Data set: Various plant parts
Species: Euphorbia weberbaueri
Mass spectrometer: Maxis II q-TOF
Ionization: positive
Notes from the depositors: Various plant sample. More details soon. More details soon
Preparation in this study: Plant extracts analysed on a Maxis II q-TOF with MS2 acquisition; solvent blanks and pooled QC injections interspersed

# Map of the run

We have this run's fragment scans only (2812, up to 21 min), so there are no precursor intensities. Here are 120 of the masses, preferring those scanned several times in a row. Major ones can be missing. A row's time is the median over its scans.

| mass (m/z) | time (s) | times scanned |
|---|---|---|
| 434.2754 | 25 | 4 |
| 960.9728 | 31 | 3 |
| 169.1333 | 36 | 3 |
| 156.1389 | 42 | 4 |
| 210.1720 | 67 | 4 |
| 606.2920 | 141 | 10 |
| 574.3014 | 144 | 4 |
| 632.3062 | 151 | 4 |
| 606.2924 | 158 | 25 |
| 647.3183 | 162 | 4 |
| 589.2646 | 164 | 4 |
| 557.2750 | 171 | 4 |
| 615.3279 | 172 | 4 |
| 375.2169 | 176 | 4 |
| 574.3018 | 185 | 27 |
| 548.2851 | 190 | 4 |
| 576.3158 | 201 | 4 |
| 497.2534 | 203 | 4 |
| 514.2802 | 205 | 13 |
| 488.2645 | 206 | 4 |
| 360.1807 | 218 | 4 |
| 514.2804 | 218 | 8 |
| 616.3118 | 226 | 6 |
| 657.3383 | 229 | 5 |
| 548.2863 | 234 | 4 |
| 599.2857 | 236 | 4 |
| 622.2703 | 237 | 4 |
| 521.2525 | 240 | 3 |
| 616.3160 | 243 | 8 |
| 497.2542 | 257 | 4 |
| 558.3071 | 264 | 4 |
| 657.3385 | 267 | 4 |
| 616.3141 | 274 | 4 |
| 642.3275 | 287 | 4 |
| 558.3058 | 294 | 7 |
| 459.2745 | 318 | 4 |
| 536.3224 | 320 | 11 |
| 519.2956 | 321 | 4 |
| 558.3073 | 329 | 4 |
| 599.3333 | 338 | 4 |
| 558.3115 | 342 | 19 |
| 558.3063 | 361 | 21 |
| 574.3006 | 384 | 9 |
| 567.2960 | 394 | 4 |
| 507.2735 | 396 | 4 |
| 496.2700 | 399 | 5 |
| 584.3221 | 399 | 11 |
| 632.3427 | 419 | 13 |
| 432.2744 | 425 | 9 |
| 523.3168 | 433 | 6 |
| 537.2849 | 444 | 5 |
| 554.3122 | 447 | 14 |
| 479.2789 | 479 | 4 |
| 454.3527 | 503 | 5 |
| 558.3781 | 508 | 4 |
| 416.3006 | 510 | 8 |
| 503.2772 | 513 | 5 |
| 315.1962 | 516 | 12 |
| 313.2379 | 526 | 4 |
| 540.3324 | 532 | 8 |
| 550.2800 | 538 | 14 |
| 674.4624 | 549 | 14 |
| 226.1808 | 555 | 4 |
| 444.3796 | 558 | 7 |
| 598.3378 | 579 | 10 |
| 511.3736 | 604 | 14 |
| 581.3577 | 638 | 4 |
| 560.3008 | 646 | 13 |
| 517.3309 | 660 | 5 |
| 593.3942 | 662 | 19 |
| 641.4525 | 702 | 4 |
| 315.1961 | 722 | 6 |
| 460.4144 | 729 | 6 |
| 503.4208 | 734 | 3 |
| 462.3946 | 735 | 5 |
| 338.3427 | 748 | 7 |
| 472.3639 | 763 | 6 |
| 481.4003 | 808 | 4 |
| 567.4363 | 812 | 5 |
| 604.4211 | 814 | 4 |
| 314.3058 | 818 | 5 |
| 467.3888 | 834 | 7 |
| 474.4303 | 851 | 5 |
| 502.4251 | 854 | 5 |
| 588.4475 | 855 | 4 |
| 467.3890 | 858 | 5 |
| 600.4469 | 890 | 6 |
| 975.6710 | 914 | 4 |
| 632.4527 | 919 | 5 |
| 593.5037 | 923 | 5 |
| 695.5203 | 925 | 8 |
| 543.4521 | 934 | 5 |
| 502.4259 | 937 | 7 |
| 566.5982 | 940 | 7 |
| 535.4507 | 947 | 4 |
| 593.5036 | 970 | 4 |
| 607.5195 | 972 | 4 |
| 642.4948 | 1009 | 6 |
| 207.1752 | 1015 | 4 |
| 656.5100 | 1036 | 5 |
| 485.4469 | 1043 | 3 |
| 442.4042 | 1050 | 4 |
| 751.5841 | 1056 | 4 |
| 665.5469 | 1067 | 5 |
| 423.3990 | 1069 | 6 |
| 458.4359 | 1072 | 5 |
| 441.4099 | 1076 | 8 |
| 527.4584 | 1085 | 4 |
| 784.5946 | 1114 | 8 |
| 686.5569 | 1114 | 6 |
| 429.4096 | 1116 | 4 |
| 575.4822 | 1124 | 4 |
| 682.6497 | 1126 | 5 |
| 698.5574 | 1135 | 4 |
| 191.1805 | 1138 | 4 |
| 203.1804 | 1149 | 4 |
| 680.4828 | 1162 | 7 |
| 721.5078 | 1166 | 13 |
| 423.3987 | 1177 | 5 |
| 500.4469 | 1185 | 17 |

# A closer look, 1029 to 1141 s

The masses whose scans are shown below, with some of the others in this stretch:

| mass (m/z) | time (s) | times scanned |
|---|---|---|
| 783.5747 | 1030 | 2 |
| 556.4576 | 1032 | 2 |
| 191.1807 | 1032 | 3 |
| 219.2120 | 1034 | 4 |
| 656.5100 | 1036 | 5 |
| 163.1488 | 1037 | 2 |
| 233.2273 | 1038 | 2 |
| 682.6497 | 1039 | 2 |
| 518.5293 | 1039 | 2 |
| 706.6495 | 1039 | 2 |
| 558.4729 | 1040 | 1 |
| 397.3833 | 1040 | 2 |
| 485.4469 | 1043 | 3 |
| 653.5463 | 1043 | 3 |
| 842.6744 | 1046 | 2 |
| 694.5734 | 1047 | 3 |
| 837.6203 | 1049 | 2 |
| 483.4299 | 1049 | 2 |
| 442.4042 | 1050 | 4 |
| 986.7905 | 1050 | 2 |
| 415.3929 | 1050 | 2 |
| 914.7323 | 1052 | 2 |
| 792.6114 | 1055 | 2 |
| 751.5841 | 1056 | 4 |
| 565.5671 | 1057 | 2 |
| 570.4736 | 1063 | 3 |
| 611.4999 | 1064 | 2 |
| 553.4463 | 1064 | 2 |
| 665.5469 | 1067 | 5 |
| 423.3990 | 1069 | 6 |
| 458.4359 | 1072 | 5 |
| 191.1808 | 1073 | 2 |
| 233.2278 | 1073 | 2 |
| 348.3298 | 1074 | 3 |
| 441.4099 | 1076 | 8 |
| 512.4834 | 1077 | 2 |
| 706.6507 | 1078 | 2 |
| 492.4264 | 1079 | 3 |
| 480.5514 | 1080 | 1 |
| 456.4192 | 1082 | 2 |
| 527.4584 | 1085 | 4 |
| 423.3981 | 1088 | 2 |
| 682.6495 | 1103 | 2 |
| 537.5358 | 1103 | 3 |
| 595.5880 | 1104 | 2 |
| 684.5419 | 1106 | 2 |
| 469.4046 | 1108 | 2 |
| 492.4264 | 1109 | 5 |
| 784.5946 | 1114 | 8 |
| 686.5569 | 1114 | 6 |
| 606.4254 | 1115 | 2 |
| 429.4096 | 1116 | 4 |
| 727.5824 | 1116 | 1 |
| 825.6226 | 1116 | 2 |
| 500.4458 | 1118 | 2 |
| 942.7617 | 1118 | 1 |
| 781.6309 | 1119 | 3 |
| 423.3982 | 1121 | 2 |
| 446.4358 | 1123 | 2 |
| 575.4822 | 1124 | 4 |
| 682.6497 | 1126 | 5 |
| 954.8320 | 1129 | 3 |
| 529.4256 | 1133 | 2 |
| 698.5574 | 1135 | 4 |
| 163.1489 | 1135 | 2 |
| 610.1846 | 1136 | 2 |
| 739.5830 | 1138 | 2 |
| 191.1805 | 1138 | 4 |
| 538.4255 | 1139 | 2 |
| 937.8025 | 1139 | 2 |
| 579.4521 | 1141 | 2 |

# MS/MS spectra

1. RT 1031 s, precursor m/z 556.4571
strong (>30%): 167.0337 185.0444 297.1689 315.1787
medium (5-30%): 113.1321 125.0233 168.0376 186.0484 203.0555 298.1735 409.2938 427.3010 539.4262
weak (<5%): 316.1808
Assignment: C32H62NO6+; most likely C32H58O6 as [M+NH4]+. No structure assigned. (p = 0.99). Likely class: Fatty Acyls.
Annotated peaks:
  m/z 539.4262 C32H59O6+ (NH3 lost)
  m/z 427.3010 C24H43O6+ (C8H19N lost)
  m/z 315.1787 C16H27O6+
  m/z 297.1689 C16H25O5+
  m/z 203.0555 C8H11O6+
  m/z 185.0444 C8H9O5+
  m/z 167.0337 C8H7O4+
  m/z 125.0233 C6H5O3+
  m/z 113.1321 C8H17+

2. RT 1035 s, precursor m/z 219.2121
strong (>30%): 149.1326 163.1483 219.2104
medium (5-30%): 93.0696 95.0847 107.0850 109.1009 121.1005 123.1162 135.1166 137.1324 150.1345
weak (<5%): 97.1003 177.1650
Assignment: Ion formula C16H27+; adduct and structure open. (p = 1.00).
Annotated peaks:
  m/z 219.2104 precursor
  m/z 177.1650 C13H21+ (C3H6 lost)
  m/z 163.1483 C12H19+ (C4H8 lost)
  m/z 149.1326 C11H17+ (C5H10 lost)
  m/z 137.1324 C10H17+ (C6H10 lost)
  m/z 135.1166 C10H15+ (C6H12 lost)
  m/z 123.1162 C9H15+ (C7H12 lost)
  m/z 121.1005 C9H13+ (C7H14 lost)
  m/z 109.1009 C8H13+ (C8H14 lost)
  m/z 107.0850 C8H11+ (C8H16 lost)
  m/z 97.1003 C7H13+ (C9H14 lost)
  m/z 95.0847 C7H11+ (C9H16 lost)
  m/z 93.0696 C7H9+ (C9H18 lost)

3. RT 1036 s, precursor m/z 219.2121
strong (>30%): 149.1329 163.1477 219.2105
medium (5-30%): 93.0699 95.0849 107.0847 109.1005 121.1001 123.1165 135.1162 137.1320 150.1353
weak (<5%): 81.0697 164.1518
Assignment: Ion formula C16H27+; adduct and structure open. (p = 1.00).
Annotated peaks:
  m/z 219.2105 precursor
  m/z 163.1477 C12H19+ (C4H8 lost)
  m/z 149.1329 C11H17+ (C5H10 lost)
  m/z 137.1320 C10H17+ (C6H10 lost)
  m/z 135.1162 C10H15+ (C6H12 lost)
  m/z 123.1165 C9H15+ (C7H12 lost)
  m/z 121.1001 C9H13+ (C7H14 lost)
  m/z 109.1005 C8H13+ (C8H14 lost)
  m/z 107.0847 C8H11+ (C8H16 lost)
  m/z 95.0849 C7H11+ (C9H16 lost)
  m/z 93.0699 C7H9+ (C9H18 lost)
  m/z 81.0697 C6H9+ (C10H18 lost)

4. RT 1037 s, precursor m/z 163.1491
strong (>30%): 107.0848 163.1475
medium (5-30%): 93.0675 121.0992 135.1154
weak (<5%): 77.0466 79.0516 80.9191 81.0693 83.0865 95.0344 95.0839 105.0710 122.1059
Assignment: Ion formula C12H19+; adduct and structure open. (p = 0.91).
Annotated peaks:
  m/z 163.1475 precursor
  m/z 135.1154 C10H15+ (C2H4 lost)
  m/z 121.0992 C9H13+ (C3H6 lost)
  m/z 107.0848 C8H11+ (C4H8 lost)
  m/z 95.0839 C7H11+ (C5H8 lost)
  m/z 81.0693 C6H9+ (C6H10 lost)

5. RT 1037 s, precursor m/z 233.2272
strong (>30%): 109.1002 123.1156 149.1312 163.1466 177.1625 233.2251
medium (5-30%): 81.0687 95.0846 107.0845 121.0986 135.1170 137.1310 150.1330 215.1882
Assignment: Ion formula C17H29+; adduct and structure open. (p = 1.00).
Annotated peaks:
  m/z 233.2251 precursor
  m/z 177.1625 C13H21+ (C4H8 lost)
  m/z 163.1466 C12H19+ (C5H10 lost)
  m/z 149.1312 C11H17+ (C6H12 lost)
  m/z 137.1310 C10H17+ (C7H12 lost)
  m/z 135.1170 C10H15+ (C7H14 lost)
  m/z 123.1156 C9H15+ (C8H14 lost)
  m/z 109.1002 C8H13+ (C9H16 lost)
  m/z 107.0845 C8H11+ (C9H18 lost)
  m/z 95.0846 C7H11+ (C10H18 lost)
  m/z 81.0687 C6H9+ (C11H20 lost)

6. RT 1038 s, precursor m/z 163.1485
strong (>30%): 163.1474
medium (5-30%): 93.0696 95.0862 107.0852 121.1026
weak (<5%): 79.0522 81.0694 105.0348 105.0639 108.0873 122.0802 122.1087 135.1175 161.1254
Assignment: Ion formula C12H19+; adduct and structure open. (p = 0.91).
Annotated peaks:
  m/z 163.1474 precursor
  m/z 135.1175 C10H15+ (C2H4 lost)
  m/z 121.1026 C9H13+ (C3H6 lost)
  m/z 107.0852 C8H11+ (C4H8 lost)
  m/z 95.0862 C7H11+ (C5H8 lost)
  m/z 93.0696 C7H9+ (C5H10 lost)
  m/z 81.0694 C6H9+ (C6H10 lost)
  m/z 79.0522 C6H7+ (C6H12 lost)

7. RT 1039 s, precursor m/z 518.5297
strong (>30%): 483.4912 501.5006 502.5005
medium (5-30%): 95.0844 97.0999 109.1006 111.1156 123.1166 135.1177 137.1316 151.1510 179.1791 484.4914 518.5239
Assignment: Best ion formula, uncertain: C35H68NO+. (p = 0.81).
Annotated peaks:
  m/z 518.5239 precursor
  m/z 502.5005 C34H64NO+ (CH4 lost)
  m/z 501.5006 C35H65O+ (NH3 lost)
  m/z 484.4914 C34H62N+
  m/z 483.4912 C35H63+ (H2O + NH3 lost)
  m/z 179.1791 C13H23+
  m/z 137.1316 C10H17+
  m/z 135.1177 C10H15+
  m/z 123.1166 C9H15+
  m/z 111.1156 C8H15+
  m/z 109.1006 C8H13+
  m/z 97.0999 C7H13+
  m/z 95.0844 C7H11+

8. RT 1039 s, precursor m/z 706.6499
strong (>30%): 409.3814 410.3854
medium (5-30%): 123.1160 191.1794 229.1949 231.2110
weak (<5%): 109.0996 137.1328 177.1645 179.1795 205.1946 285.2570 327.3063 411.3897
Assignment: C48H84NO2+; most likely C48H80O2 as [M+NH4]+. No structure assigned. (p = 0.98). Likely class: Prenol lipids.
Annotated peaks:
  m/z 409.3814 C30H49+
  m/z 231.2110 C17H27+
  m/z 229.1949 C17H25+
  m/z 191.1794 C14H23+
  m/z 177.1645 C13H21+
  m/z 123.1160 C9H15+
  m/z 109.0996 C8H13+
Chance of each structure for C48H80O2 [M+NH4]+:
  CCCCCC=CCC=CCCCCCCCC(=O)OC1CCC2(C)C3=C(CCC2C1(C)C)C1(C)CCC(C(C)CCC=C(C)C)C1(C)CC3 (0.36)
  C=C(C)C1CCC2(C)CCC3(C)C(CCC4C5(C)CCC(OC(=O)CC=CCCCCCCCC=CCCCCC)C(C)(C)C5CCC43C)C12 (0.10)
  none of these (0.54)

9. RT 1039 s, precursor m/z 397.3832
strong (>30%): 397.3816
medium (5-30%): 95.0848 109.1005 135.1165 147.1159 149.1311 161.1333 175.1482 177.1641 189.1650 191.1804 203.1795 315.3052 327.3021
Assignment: Ion formula C29H49+; adduct and structure open. (p = 0.97).
Annotated peaks:
  m/z 397.3816 precursor
  m/z 327.3021 C24H39+ (C5H10 lost)
  m/z 315.3052 C23H39+ (C6H10 lost)
  m/z 203.1795 C15H23+ (C14H26 lost)
  m/z 191.1804 C14H23+
  m/z 189.1650 C14H21+
  m/z 177.1641 C13H21+
  m/z 175.1482 C13H19+
  m/z 161.1333 C12H17+
  m/z 149.1311 C11H17+
  m/z 147.1159 C11H15+
  m/z 135.1165 C10H15+
  m/z 109.1005 C8H13+
  m/z 95.0848 C7H11+

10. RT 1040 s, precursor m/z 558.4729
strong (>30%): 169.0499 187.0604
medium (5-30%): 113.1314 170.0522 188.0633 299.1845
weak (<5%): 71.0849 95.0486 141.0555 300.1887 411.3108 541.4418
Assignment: C32H64NO6+; most likely C32H60O6 as [M+NH4]+. No structure assigned. (p = 0.99). Likely class: Fatty Acyls.
Annotated peaks:
  m/z 541.4418 C32H61O6+ (NH3 lost)
  m/z 299.1845 C16H27O5+
  m/z 187.0604 C8H11O5+
  m/z 169.0499 C8H9O4+
  m/z 141.0555 C7H9O3+
  m/z 113.1314 C8H17+

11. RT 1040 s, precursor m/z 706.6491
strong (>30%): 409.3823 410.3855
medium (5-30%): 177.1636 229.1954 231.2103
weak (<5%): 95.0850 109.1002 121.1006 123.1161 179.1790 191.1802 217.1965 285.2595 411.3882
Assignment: C48H84NO2+; most likely C48H80O2 as [M+NH4]+. No structure assigned. (p = 0.97). Likely class: Prenol lipids.
Annotated peaks:
  m/z 409.3823 C30H49+
  m/z 231.2103 C17H27+
  m/z 229.1954 C17H25+
  m/z 177.1636 C13H21+
  m/z 123.1161 C9H15+
  m/z 109.1002 C8H13+
Chance of each structure for C48H80O2 [M+NH4]+:
  CCCCCC=CCC=CCCCCCCCC(=O)OC1CCC2(C)C3=C(CCC2C1(C)C)C1(C)CCC(C(C)CCC=C(C)C)C1(C)CC3 (0.36)
  C=C(C)C1CCC2(C)CCC3(C)C(CCC4C5(C)CCC(OC(=O)CC=CCCCCCCCC=CCCCCC)C(C)(C)C5CCC43C)C12 (0.10)
  none of these (0.54)

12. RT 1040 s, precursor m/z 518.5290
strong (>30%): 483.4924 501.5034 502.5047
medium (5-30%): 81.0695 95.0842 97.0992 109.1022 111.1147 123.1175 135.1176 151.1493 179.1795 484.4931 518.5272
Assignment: C35H68NO+; most likely C35H64O as [M+NH4]+. No structure assigned. (p = 0.72).
Annotated peaks:
  m/z 518.5272 precursor
  m/z 501.5034 C35H65O+ (NH3 lost)
  m/z 483.4924 C35H63+ (H2O + NH3 lost)
  m/z 179.1795 C13H23+
  m/z 151.1493 C11H19+
  m/z 135.1176 C10H15+
  m/z 123.1175 C9H15+
  m/z 109.1022 C8H13+
  m/z 97.0992 C7H13+
  m/z 95.0842 C7H11+
  m/z 81.0695 C6H9+
Chance of each structure for C35H64O [M+NH4]+:
  CCCCCCCCCCCCC=CCCCCCC=CCCCCCC=CCCCCCC(C)=O (in silico) (0.09)
  pentatriaconta-6,9,26-trien-18-one, CCCCCC=CCC=CCCCCCCCC(=O)CCCCCCCC=CCCCCCCCC (0.09)
  none of these (0.82)

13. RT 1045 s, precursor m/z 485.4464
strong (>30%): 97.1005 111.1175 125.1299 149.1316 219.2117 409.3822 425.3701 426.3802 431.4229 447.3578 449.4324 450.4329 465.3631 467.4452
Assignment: Ion formula C32H57N2O+; adduct and structure open. Another ion of the same compound would help confirm this. (p = 0.90).
Annotated peaks:
  m/z 431.4229 C30H55O+ (C2H2N2 lost)
  m/z 409.3822 C30H49+ (C2H8N2O lost)
  m/z 219.2117 C16H27+
  m/z 149.1316 C11H17+
  m/z 111.1175 C8H15+
  m/z 97.1005 C7H13+

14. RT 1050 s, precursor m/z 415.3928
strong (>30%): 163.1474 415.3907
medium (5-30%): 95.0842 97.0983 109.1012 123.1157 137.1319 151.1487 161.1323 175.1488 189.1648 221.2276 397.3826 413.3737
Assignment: Ion formula C29H51O+; adduct and structure open. (p = 1.00).
Annotated peaks:
  m/z 415.3907 precursor
  m/z 397.3826 C29H49+ (H2O lost)
  m/z 221.2276 C16H29+ (C13H22O lost)
  m/z 189.1648 C14H21+
  m/z 175.1488 C13H19+
  m/z 163.1474 C12H19+
  m/z 161.1323 C12H17+
  m/z 151.1487 C11H19+
  m/z 137.1319 C10H17+
  m/z 123.1157 C9H15+
  m/z 109.1012 C8H13+
  m/z 95.0842 C7H11+

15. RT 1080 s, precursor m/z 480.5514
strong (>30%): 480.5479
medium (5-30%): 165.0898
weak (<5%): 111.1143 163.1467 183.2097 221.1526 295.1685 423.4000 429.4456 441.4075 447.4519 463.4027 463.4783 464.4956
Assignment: No formula scored well. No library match.

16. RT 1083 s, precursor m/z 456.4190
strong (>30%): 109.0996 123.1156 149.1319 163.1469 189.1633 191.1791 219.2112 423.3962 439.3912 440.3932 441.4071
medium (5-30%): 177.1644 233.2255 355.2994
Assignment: C31H54NO+; most likely C31H50O as [M+NH4]+. No structure assigned. (p = 0.88).
Annotated peaks:
  m/z 439.3912 C31H51O+ (NH3 lost)
  m/z 355.2994 C25H39O+ (C6H15N lost)
  m/z 233.2255 C17H29+
  m/z 219.2112 C16H27+
  m/z 191.1791 C14H23+
  m/z 189.1633 C14H21+
  m/z 177.1644 C13H21+
  m/z 163.1469 C12H19+
  m/z 149.1319 C11H17+
  m/z 123.1156 C9H15+
  m/z 109.0996 C8H13+

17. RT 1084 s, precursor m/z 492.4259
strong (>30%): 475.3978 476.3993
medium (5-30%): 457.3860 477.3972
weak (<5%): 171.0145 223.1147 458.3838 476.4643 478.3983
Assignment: Neutral losses: NH3 to 475.3978. Formula candidates: C27H58NO6+, score 0.81. If C27H58NO6+: fragment formulas: 475.3978 C27H55O6+, 457.3860 C27H53O5+, 223.1147 C9H19O6+. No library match.

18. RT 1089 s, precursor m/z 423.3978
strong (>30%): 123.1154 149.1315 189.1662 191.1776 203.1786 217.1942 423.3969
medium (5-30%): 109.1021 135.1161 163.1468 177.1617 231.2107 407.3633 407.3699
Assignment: Best ion formula, uncertain: C31H51+. (p = 0.80).
Annotated peaks:
  m/z 423.3969 precursor
  m/z 407.3699 C30H47+ (CH4 lost)
  m/z 407.3633 C30H47+ (CH4 lost)
  m/z 231.2107 C17H27+ (C14H24 lost)
  m/z 217.1942 C16H25+
  m/z 203.1786 C15H23+
  m/z 191.1776 C14H23+
  m/z 177.1617 C13H21+
  m/z 163.1468 C12H19+
  m/z 149.1315 C11H17+
  m/z 135.1161 C10H15+
  m/z 123.1154 C9H15+
  m/z 109.1021 C8H13+

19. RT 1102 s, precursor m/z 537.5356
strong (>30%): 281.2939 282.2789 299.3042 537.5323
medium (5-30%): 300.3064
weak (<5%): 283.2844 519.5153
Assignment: [M+H]+ of C34H68N2O2; a weak lead is N-[2-(hexadecanoylamino)ethyl]hexadecanamide, CCCCCCCCCCCCCCCC(=O)NCCNC(=O)CCCCCCCCCCCCCCC or something close to it. (p = 0.66). Likely class: Fatty Acyls.
Annotated peaks:
  m/z 537.5323 precursor
  m/z 299.3042 C18H39N2O+
  m/z 282.2789 C18H36NO+
  m/z 281.2939 C18H37N2+

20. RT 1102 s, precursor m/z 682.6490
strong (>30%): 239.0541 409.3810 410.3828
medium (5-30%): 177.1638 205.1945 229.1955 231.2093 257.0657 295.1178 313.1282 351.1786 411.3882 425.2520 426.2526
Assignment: C46H84NO2+; most likely C46H80O2 as [M+NH4]+. No structure assigned. (p = 0.81).
Annotated peaks:
  m/z 409.3810 C30H49+
  m/z 231.2093 C17H27+
  m/z 229.1955 C17H25+
  m/z 205.1945 C15H25+
  m/z 177.1638 C13H21+

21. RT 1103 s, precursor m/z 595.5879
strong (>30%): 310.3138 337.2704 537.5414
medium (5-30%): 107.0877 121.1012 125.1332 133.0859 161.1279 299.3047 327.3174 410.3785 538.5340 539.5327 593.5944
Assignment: Small ions: 125.1332 C9H17+. No formula scored well. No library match.

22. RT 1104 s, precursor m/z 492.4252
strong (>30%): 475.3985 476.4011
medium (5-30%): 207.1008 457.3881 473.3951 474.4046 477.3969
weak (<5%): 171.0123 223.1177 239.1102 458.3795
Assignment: Neutral losses: NH3 to 475.3985. Formula candidates: C27H58NO6+, score 0.81. Top candidate: [M+NH4]+ of C27H54O6. If C27H58NO6+: fragment formulas: 475.3985 C27H55O6+, 457.3881 C27H53O5+. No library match.

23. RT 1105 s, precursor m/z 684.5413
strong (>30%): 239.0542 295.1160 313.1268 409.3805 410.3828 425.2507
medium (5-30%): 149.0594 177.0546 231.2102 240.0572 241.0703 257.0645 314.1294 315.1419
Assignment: Best ion formula, uncertain: C39H74NO8+. (p = 0.65).
Annotated peaks:
  m/z 315.1419 C15H23O7+
  m/z 313.1268 C15H21O7+
  m/z 295.1160 C15H19O6+
  m/z 257.0645 C11H13O7+
  m/z 241.0703 C11H13O6+
  m/z 239.0542 C11H11O6+
  m/z 231.2102 C17H27+
  m/z 177.0546 C10H9O3+
  m/z 149.0594 C9H9O2+

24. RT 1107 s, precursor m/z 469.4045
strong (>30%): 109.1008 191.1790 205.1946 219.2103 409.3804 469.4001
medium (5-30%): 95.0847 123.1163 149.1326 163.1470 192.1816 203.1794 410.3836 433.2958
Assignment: C32H53O2+; most likely C32H52O2 as [M+H]+. No structure assigned. (p = 0.75). Likely class: Prenol lipids.
Annotated peaks:
  m/z 469.4001 precursor
  m/z 409.3804 C30H49+ (C2H4O2 lost)
  m/z 219.2103 C16H27+
  m/z 205.1946 C15H25+
  m/z 203.1794 C15H23+
  m/z 191.1790 C14H23+
  m/z 163.1470 C12H19+
  m/z 149.1326 C11H17+
  m/z 123.1163 C9H15+
  m/z 109.1008 C8H13+
  m/z 95.0847 C7H11+
Chance of each structure for C32H52O2 [M+H]+:
  beta-amyrin acetate, CC(=O)OC1CCC2(C)C(CCC3(C)C2CC=C2C4CC(C)(C)CCC4(C)CCC23C)C1(C)C (0.07)
  CC(=O)OC1CCC2(C)C(CCC3(C)C2CC=C2C4C(C)C(C)CCC4(C)CCC23C)C1(C)C (0.07)
  none of these (0.86)

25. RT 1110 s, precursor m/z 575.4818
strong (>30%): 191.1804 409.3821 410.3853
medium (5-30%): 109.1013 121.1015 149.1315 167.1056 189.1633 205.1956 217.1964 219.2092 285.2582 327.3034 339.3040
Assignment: C40H63O2+; most likely C40H62O2 as [M+H]+. No structure assigned. This scan alone may not settle the call. (p = 0.77).
Annotated peaks:
  m/z 409.3821 C30H49+ (C10H14O2 lost)
  m/z 339.3040 C25H39+
  m/z 327.3034 C24H39+
  m/z 285.2582 C21H33+
  m/z 219.2092 C16H27+
  m/z 217.1964 C16H25+
  m/z 205.1956 C15H25+
  m/z 191.1804 C14H23+
  m/z 189.1633 C14H21+
  m/z 167.1056 C10H15O2+
  m/z 149.1315 C11H17+
  m/z 121.1015 C9H13+
  m/z 109.1013 C8H13+

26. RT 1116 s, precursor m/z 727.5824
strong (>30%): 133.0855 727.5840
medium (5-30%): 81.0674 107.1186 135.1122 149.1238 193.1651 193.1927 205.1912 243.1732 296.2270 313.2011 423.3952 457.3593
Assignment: Best ion formula, uncertain: C46H79O6+. Another ion of the same compound would help confirm this. Some main peaks are unassigned, so the spectrum may be mixed.

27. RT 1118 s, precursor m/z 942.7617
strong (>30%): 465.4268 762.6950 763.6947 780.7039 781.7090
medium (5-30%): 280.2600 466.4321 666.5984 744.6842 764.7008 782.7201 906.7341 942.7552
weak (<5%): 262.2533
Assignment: Tentatively the lipid HexCer 48:2;O5 (C54H103NO11, [M+H]+). (p = 0.51).
Annotated peaks:
  m/z 942.7552 precursor
  m/z 906.7341 C54H100NO9+ (2 H2O lost)
  m/z 782.7201 C48H96NO6+ (C6H8O5 lost)
  m/z 780.7039 C48H94NO6+ (C6H10O5 lost)
  m/z 763.6947 C52H91O3+
  m/z 762.6950 C48H92NO5+ (C6H12O6 lost)
  m/z 744.6842 C48H90NO4+ (C6H14O7 lost)
  m/z 666.5984 C41H80NO5+
  m/z 465.4268 C30H57O3+
  m/z 280.2600 C18H34NO+
  m/z 262.2533 C18H32N+

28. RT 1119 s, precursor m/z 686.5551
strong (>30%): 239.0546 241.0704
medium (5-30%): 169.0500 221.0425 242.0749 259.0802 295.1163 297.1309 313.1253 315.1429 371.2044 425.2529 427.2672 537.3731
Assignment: Best ion formula, uncertain: C39H76NO8+. (p = 0.59).
Annotated peaks:
  m/z 371.2044 C19H31O7+
  m/z 315.1429 C15H23O7+
  m/z 297.1309 C15H21O6+
  m/z 295.1163 C15H19O6+
  m/z 259.0802 C11H15O7+
  m/z 241.0704 C11H13O6+
  m/z 239.0546 C11H11O6+
  m/z 221.0425 C11H9O5+
  m/z 169.0500 C8H9O4+

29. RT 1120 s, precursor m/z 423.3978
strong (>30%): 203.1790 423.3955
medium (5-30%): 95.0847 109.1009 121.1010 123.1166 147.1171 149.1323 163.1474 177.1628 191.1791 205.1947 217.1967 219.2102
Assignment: Best ion formula, uncertain: C31H51+. (p = 0.81).
Annotated peaks:
  m/z 423.3955 precursor
  m/z 219.2102 C16H27+
  m/z 217.1967 C16H25+
  m/z 205.1947 C15H25+
  m/z 203.1790 C15H23+
  m/z 191.1791 C14H23+
  m/z 177.1628 C13H21+
  m/z 163.1474 C12H19+
  m/z 149.1323 C11H17+
  m/z 147.1171 C11H15+
  m/z 123.1166 C9H15+
  m/z 121.1010 C9H13+
  m/z 109.1009 C8H13+
  m/z 95.0847 C7H11+

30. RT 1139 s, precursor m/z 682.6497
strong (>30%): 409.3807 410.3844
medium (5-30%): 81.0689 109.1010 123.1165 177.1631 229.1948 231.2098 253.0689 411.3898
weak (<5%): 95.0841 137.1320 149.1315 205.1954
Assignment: C46H84NO2+; most likely C46H80O2 as [M+NH4]+. No structure assigned. (p = 0.93).
Annotated peaks:
  m/z 409.3807 C30H49+
  m/z 231.2098 C17H27+
  m/z 229.1948 C17H25+
  m/z 205.1954 C15H25+
  m/z 177.1631 C13H21+
  m/z 149.1315 C11H17+
  m/z 137.1320 C10H17+
  m/z 123.1165 C9H15+
  m/z 109.1010 C8H13+
  m/z 95.0841 C7H11+
  m/z 81.0689 C6H9+

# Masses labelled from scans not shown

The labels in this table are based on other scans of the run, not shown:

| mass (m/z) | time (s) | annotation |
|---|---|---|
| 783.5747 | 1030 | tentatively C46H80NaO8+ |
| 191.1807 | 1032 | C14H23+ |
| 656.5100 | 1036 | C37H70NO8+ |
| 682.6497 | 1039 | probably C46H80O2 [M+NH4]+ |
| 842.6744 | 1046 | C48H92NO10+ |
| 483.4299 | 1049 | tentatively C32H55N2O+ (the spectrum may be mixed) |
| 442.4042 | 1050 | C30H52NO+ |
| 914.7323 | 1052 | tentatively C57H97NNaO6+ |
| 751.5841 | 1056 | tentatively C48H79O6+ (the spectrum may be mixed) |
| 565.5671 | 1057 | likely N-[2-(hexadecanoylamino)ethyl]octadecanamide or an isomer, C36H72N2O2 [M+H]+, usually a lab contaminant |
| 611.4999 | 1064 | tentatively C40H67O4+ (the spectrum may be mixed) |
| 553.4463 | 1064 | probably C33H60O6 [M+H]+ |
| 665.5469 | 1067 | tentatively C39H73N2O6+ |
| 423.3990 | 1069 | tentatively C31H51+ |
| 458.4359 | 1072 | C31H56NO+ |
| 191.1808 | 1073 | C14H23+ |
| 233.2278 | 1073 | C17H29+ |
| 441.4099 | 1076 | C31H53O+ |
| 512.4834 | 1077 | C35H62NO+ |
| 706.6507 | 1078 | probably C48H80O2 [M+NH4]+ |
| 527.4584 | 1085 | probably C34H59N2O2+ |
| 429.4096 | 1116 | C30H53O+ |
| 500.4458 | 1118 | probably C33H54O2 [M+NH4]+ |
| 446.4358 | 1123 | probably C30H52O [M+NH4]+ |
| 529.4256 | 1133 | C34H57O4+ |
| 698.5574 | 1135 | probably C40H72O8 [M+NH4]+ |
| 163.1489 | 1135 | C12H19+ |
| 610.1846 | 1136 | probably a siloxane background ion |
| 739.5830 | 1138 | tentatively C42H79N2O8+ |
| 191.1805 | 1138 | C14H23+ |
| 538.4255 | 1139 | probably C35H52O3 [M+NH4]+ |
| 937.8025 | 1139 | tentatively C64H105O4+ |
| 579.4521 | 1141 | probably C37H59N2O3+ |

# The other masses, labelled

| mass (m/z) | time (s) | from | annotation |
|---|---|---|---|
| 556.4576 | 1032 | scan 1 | probably C32H58O6 [M+NH4]+ |
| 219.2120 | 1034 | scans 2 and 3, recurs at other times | C16H27+ (perhaps background, or a peak's tail) |
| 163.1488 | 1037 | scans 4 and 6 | C12H19+ |
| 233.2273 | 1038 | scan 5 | C17H29+ |
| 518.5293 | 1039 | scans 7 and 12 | probably C35H64O [M+NH4]+ |
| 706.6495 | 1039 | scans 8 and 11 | probably C48H80O2 [M+NH4]+ |
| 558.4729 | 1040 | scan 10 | probably C32H60O6 [M+NH4]+ |
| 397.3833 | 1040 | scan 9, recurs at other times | C29H49+ (perhaps background, or a peak's tail) |
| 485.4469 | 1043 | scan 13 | probably C32H57N2O+ |
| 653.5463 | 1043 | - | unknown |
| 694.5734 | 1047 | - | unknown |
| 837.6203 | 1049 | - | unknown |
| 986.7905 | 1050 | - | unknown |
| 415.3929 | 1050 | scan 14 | C29H51O+ |
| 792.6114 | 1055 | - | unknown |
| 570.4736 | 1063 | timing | probably [M+NH4]+ of the molecule that gives 553.4463 (C33H60O6) |
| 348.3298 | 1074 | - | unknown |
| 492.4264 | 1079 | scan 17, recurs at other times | unknown (perhaps background, or a peak's tail) |
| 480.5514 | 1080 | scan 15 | unknown |
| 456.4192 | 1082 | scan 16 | probably C31H50O [M+NH4]+ |
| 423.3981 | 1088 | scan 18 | tentatively C31H51+ |
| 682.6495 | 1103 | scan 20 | probably C46H80O2 [M+NH4]+ |
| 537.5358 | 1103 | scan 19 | tentatively N-[2-(hexadecanoylamino)ethyl]hexadecanamide or an isomer, C34H68N2O2 [M+H]+, usually a lab contaminant |
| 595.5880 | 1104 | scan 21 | unknown |
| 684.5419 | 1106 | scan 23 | tentatively C39H74NO8+ |
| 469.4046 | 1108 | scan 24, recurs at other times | probably C32H52O2 [M+H]+ (perhaps background, or a peak's tail) |
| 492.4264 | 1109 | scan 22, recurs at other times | unknown (perhaps background, or a peak's tail) |
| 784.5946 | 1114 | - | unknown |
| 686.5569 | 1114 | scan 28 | tentatively C39H76NO8+ |
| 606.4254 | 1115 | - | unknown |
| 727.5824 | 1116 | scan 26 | tentatively C46H79O6+ (the spectrum may be mixed) |
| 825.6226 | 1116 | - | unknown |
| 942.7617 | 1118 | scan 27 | tentatively HexCer 48:2;O5, C54H103NO11 [M+H]+ |
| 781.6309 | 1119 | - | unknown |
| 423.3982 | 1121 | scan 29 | tentatively C31H51+ |
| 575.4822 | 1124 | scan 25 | probably C40H62O2 [M+H]+ |
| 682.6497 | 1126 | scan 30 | probably C46H80O2 [M+NH4]+ |
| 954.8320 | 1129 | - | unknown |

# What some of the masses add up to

- At 1064 s, 2 masses probably come from one molecule, C33H60O6: 553.4463 [M+H]+ and 570.4736 [M+NH4]+.